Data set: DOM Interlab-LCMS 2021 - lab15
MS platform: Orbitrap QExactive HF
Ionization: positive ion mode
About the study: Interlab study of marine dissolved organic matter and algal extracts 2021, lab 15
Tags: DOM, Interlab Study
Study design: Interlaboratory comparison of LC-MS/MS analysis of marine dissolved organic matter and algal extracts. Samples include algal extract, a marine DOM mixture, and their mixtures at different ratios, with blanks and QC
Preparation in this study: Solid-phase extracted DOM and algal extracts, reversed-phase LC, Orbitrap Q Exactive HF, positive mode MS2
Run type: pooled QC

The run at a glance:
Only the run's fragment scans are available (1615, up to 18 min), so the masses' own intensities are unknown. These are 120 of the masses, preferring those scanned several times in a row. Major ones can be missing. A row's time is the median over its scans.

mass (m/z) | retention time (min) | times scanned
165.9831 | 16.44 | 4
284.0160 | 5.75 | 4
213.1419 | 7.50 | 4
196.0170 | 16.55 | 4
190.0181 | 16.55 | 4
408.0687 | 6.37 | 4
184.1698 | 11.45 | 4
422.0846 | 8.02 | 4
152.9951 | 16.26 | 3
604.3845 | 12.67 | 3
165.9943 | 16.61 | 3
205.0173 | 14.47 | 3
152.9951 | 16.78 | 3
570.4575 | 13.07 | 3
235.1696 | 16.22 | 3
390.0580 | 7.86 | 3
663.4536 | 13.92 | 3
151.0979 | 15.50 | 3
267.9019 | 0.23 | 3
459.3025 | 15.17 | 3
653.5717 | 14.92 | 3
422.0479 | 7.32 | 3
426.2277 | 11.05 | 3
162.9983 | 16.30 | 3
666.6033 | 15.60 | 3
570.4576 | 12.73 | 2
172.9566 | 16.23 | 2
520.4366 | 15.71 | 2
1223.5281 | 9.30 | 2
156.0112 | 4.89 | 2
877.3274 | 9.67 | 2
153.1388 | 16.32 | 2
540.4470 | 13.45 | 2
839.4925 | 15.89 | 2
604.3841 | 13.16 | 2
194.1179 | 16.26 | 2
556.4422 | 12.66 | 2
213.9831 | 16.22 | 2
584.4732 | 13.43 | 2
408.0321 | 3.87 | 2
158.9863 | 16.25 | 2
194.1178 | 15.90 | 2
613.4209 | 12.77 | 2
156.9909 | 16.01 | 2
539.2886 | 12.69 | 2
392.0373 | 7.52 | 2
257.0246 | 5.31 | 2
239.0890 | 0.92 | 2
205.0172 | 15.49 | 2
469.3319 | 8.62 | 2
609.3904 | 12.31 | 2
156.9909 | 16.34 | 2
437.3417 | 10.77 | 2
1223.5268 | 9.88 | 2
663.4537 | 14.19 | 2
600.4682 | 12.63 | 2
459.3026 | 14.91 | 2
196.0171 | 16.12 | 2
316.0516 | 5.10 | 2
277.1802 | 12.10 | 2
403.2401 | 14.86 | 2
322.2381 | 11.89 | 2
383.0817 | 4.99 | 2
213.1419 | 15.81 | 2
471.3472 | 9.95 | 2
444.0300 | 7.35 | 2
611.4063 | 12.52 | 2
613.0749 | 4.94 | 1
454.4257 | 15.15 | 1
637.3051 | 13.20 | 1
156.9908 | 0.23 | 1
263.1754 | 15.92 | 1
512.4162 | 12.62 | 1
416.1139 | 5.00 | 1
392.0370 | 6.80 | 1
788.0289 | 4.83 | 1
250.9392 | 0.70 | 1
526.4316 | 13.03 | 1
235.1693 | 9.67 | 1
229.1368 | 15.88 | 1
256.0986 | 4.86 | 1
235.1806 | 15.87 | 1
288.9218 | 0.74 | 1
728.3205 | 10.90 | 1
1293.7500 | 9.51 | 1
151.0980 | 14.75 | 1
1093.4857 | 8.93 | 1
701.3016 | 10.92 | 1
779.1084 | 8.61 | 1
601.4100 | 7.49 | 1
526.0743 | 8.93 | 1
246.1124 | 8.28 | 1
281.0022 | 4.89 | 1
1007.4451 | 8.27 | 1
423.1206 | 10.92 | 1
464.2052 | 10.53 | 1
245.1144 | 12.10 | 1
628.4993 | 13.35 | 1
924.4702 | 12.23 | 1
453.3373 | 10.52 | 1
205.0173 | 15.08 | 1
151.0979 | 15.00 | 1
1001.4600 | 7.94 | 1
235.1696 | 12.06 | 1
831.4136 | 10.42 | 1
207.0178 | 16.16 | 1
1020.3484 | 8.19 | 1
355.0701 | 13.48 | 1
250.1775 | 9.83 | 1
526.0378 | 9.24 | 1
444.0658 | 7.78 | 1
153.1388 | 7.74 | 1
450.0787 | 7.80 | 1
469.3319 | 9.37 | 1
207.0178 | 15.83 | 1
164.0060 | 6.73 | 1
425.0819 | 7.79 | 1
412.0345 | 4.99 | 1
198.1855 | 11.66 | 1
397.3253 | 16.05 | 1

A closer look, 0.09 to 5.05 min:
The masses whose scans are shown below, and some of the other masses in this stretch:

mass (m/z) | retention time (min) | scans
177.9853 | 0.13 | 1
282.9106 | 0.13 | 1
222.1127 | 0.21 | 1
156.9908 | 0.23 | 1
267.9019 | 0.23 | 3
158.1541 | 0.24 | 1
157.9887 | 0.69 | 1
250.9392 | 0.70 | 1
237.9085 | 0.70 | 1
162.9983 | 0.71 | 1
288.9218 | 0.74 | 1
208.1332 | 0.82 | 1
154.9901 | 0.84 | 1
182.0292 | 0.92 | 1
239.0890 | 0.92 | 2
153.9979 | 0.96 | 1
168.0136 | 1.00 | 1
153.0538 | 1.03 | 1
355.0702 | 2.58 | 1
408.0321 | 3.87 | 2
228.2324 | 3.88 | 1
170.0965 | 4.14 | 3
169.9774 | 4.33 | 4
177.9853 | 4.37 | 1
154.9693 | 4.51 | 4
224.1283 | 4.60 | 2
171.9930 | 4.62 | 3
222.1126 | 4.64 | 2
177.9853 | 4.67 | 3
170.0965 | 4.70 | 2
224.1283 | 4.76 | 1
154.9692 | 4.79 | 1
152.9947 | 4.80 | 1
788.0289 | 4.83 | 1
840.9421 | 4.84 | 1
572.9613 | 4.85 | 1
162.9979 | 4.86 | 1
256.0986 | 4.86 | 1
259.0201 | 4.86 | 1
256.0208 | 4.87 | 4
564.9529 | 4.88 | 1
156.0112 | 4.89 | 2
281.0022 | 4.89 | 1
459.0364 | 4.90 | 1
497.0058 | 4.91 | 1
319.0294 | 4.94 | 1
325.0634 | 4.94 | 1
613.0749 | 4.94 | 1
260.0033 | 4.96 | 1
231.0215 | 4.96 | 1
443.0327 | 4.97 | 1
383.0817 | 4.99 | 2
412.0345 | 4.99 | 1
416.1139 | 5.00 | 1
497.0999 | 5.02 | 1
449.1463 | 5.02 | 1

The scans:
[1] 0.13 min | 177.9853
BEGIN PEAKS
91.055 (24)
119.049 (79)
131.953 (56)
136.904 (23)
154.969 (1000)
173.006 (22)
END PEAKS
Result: Likely inorganic or metal-containing ion. Confidence 0.80.

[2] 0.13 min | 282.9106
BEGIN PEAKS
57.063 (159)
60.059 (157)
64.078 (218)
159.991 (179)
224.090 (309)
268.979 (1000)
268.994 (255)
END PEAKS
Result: Likely inorganic or metal-containing ion. This scan alone may not settle the call. Confidence 0.78.

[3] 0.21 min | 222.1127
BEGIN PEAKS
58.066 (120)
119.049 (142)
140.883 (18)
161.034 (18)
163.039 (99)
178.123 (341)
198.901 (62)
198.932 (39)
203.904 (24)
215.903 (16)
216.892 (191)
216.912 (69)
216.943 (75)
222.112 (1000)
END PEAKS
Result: Ion formula probably C12H16NO3+. This spectrum alone may not be enough to confirm it. Confidence 0.82.
Assigned peaks:
m/z 58.066 C3H8N+
m/z 119.049 C8H7O+
m/z 163.039 C9H7O3+ loss of C3H9N
m/z 178.123 C11H16NO+ loss of CO2
m/z 222.112 C12H16NO3+ precursor

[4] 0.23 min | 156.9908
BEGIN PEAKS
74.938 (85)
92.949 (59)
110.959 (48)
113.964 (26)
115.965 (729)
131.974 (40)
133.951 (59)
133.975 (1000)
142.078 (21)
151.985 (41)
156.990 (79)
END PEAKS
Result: Likely inorganic or metal-containing ion. Confidence 0.80.

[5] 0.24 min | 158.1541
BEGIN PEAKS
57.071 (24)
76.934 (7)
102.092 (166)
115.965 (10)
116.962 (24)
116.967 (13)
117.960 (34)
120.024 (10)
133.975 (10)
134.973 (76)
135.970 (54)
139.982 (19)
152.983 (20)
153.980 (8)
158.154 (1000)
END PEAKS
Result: Likely formula C9H19NO ([M+H]+, ion C9H20NO+).

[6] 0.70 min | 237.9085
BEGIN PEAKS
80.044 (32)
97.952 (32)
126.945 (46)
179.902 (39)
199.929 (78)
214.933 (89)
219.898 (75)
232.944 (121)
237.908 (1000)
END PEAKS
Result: Likely inorganic or metal-containing ion. Confidence 0.65.

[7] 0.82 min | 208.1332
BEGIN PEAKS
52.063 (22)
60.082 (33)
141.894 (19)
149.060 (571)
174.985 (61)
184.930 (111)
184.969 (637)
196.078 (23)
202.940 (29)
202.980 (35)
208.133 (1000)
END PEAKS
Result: Ion formula probably C12H18NO2+. This spectrum alone may not be enough to confirm it.

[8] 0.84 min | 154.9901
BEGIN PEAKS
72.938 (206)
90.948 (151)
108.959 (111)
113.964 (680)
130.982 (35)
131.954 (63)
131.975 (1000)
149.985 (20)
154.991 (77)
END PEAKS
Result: Likely inorganic or metal-containing ion. Confidence 0.80.

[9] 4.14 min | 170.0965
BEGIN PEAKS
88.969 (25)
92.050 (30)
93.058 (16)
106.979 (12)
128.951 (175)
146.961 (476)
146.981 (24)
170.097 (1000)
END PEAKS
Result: Ion formula probably C12H12N+.

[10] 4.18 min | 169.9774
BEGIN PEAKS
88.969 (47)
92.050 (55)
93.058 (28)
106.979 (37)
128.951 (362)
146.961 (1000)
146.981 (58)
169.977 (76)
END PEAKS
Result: Likely inorganic or metal-containing ion. Confidence 0.80.

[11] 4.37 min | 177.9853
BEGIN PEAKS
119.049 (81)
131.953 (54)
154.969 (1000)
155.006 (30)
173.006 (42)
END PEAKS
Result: Likely inorganic or metal-containing ion. Confidence 0.80.

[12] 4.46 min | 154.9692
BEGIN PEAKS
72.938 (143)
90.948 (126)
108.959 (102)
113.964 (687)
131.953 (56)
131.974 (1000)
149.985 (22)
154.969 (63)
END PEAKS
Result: Likely inorganic or metal-containing ion. Confidence 0.80.

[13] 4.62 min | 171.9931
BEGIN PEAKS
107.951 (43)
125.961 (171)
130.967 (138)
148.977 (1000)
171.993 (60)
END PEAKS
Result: Likely inorganic or metal-containing ion. Confidence 0.80.

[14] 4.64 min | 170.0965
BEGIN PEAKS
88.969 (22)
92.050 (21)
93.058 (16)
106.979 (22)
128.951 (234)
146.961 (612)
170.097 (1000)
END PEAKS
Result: Ion formula probably C12H12N+.

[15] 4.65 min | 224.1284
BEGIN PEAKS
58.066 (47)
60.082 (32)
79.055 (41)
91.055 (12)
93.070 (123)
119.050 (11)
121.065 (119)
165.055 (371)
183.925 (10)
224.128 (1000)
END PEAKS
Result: Composition C12H18NO3+; not identified further. Confidence 1.00.
Assigned peaks:
m/z 58.066 C3H8N+
m/z 60.082 C3H10N+
m/z 79.055 C6H7+
m/z 93.070 C7H9+
m/z 121.065 C8H9O+
m/z 165.055 C9H9O3+ loss of C3H9N
m/z 224.128 C12H18NO3+ precursor
Possible structures for C12H18NO3 [M]+ (probability):
tyrosine betaine, C[N+](C)(C)C(Cc1ccc(O)cc1)C(=O)O 0.10
C[N+](C)(C)CC(OC(=O)O)c1ccccc1 (in silico) 0.05
not listed 0.85

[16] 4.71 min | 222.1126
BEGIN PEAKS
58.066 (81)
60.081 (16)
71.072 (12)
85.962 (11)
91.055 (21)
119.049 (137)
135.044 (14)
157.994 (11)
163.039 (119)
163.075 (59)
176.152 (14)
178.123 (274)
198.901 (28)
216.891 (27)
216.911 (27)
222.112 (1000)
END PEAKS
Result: Composition C12H16NO3+; not identified further. Confidence 1.00.
Assigned peaks:
m/z 58.066 C3H8N+
m/z 60.081 C3H10N+
m/z 91.055 C7H7+
m/z 119.049 C8H7O+
m/z 135.044 C8H7O2+ loss of C4H9NO
m/z 163.039 C9H7O3+ loss of C3H9N
m/z 163.075 C10H11O2+ loss of C2H5NO
m/z 178.123 C11H16NO+ loss of CO2
m/z 222.112 C12H16NO3+ precursor

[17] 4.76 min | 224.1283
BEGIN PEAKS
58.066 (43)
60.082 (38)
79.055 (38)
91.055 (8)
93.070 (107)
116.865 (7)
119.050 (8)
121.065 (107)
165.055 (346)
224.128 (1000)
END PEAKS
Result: Composition C12H18NO3+; not identified further. Confidence 1.00.
Assigned peaks:
m/z 58.066 C3H8N+
m/z 60.082 C3H10N+
m/z 79.055 C6H7+
m/z 93.070 C7H9+
m/z 121.065 C8H9O+
m/z 165.055 C9H9O3+ loss of C3H9N
m/z 224.128 C12H18NO3+ precursor

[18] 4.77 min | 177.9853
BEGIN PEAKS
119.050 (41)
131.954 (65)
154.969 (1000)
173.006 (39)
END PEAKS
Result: Likely inorganic or metal-containing ion. Confidence 0.80.

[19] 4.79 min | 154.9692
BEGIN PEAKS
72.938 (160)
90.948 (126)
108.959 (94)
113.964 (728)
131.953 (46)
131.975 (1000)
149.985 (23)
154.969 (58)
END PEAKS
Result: Likely inorganic or metal-containing ion. Confidence 0.80.

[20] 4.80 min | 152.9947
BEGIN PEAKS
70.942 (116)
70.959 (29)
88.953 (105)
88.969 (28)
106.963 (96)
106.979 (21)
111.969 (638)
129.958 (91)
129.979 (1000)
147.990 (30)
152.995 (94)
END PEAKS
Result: Likely inorganic or metal-containing ion. Confidence 0.80.

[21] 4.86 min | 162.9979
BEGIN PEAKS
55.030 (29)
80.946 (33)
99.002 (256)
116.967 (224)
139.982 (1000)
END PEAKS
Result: Likely inorganic or metal-containing ion. Confidence 0.80.

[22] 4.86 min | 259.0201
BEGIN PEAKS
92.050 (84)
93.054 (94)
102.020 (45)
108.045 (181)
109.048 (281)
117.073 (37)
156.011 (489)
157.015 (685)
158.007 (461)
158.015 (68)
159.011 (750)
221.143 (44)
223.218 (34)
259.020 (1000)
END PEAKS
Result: No confident match or formula.

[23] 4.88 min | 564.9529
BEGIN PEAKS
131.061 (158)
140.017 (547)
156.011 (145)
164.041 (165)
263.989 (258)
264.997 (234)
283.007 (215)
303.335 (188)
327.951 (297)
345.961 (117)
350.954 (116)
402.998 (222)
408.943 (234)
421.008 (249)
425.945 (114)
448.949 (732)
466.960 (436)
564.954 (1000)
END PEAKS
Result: Small ions: 131.061 C8H7N2+.

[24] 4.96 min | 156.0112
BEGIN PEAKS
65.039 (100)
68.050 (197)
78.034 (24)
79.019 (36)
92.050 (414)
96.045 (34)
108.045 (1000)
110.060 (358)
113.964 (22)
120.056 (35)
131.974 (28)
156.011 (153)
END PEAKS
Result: C6H7NO3S, seen as [M+H-H2O]+; assigned to Sulfanilic acid, Nc1ccc(S(=O)(=O)O)cc1. Confidence 0.99. Likely class: Benzene and substituted derivatives.
Assigned peaks:
m/z 65.039 C5H5+ loss of CHNO2S
m/z 68.050 C4H6N+ loss of C2O2S
m/z 92.050 C6H6N+ loss of O2S
m/z 108.045 C6H6NO+ loss of OS
m/z 156.011 C6H6NO2S+ precursor
Possible structures for C6H7NO3S [M+H-H2O]+ (probability):
Sulfanilic acid, Nc1ccc(S(=O)(=O)O)cc1 0.99
not listed 0.01

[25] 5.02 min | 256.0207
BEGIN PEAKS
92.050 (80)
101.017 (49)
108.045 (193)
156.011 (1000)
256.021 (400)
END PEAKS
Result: Tentatively Sulfathiazole, Nc1ccc(S(=O)(=O)Nc2nccs2)cc1 (C9H9N3O2S2, [M+H]+). Confidence 0.69.
Assigned peaks:
m/z 92.050 C6H6N+
m/z 101.017 C3H5N2S+
m/z 108.045 C6H6NO+
m/z 156.011 C6H6NO2S+
m/z 256.021 C9H10N3O2S2+ precursor
Possible structures for C9H9N3O2S2 [M+H]+ (probability):
Sulfathiazole, Nc1ccc(S(=O)(=O)Nc2nccs2)cc1 0.69
not listed 0.31

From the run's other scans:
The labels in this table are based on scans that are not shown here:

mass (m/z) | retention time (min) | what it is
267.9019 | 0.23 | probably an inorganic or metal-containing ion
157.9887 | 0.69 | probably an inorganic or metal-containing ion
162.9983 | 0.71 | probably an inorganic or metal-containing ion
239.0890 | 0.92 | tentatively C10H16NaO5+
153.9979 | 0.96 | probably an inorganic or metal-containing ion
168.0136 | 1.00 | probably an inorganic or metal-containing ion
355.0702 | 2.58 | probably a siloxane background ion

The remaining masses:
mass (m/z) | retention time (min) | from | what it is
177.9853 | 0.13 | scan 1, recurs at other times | probably an inorganic or metal-containing ion (perhaps background, or a peak's tail)
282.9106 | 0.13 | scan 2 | probably an inorganic or metal-containing ion
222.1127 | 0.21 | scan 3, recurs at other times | tentatively C12H16NO3+ (perhaps background, or a peak's tail)
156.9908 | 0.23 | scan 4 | probably an inorganic or metal-containing ion
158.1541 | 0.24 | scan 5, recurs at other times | probably C9H19NO [M+H]+ (perhaps background, or a peak's tail)
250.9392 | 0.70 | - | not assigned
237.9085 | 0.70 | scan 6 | probably an inorganic or metal-containing ion
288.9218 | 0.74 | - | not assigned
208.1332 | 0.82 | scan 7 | tentatively C12H18NO2+
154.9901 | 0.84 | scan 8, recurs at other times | probably an inorganic or metal-containing ion (perhaps background, or a peak's tail)
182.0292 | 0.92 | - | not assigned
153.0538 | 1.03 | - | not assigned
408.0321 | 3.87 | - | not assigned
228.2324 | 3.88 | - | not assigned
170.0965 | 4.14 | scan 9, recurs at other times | tentatively C12H12N+ (perhaps background, or a peak's tail)
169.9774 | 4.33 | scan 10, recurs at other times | probably an inorganic or metal-containing ion (perhaps background, or a peak's tail)
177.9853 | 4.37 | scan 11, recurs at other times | probably an inorganic or metal-containing ion (perhaps background, or a peak's tail)
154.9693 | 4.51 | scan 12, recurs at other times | probably an inorganic or metal-containing ion (perhaps background, or a peak's tail)
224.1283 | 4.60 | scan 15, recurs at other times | C12H18NO3+ (perhaps background, or a peak's tail)
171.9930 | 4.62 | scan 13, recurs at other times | probably an inorganic or metal-containing ion (perhaps background, or a peak's tail)
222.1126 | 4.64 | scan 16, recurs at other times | C12H16NO3+ (perhaps background, or a peak's tail)
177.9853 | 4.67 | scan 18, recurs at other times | probably an inorganic or metal-containing ion (perhaps background, or a peak's tail)
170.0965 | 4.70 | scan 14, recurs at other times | tentatively C12H12N+ (perhaps background, or a peak's tail)
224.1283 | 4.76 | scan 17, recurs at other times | C12H18NO3+ (perhaps background, or a peak's tail)
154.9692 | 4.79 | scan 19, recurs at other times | probably an inorganic or metal-containing ion (perhaps background, or a peak's tail)
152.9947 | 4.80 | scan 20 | probably an inorganic or metal-containing ion
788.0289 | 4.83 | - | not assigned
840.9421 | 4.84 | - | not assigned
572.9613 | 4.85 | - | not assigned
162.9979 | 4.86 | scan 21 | probably an inorganic or metal-containing ion
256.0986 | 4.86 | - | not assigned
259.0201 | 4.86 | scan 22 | not assigned
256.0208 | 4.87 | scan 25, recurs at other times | tentatively Sulfathiazole, C9H9N3O2S2 [M+H]+, often an added standard (perhaps background, or a peak's tail)
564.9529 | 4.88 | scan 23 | not assigned
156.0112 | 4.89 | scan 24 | Sulfanilic acid, C6H7NO3S [M+H-H2O]+, usually a lab contaminant
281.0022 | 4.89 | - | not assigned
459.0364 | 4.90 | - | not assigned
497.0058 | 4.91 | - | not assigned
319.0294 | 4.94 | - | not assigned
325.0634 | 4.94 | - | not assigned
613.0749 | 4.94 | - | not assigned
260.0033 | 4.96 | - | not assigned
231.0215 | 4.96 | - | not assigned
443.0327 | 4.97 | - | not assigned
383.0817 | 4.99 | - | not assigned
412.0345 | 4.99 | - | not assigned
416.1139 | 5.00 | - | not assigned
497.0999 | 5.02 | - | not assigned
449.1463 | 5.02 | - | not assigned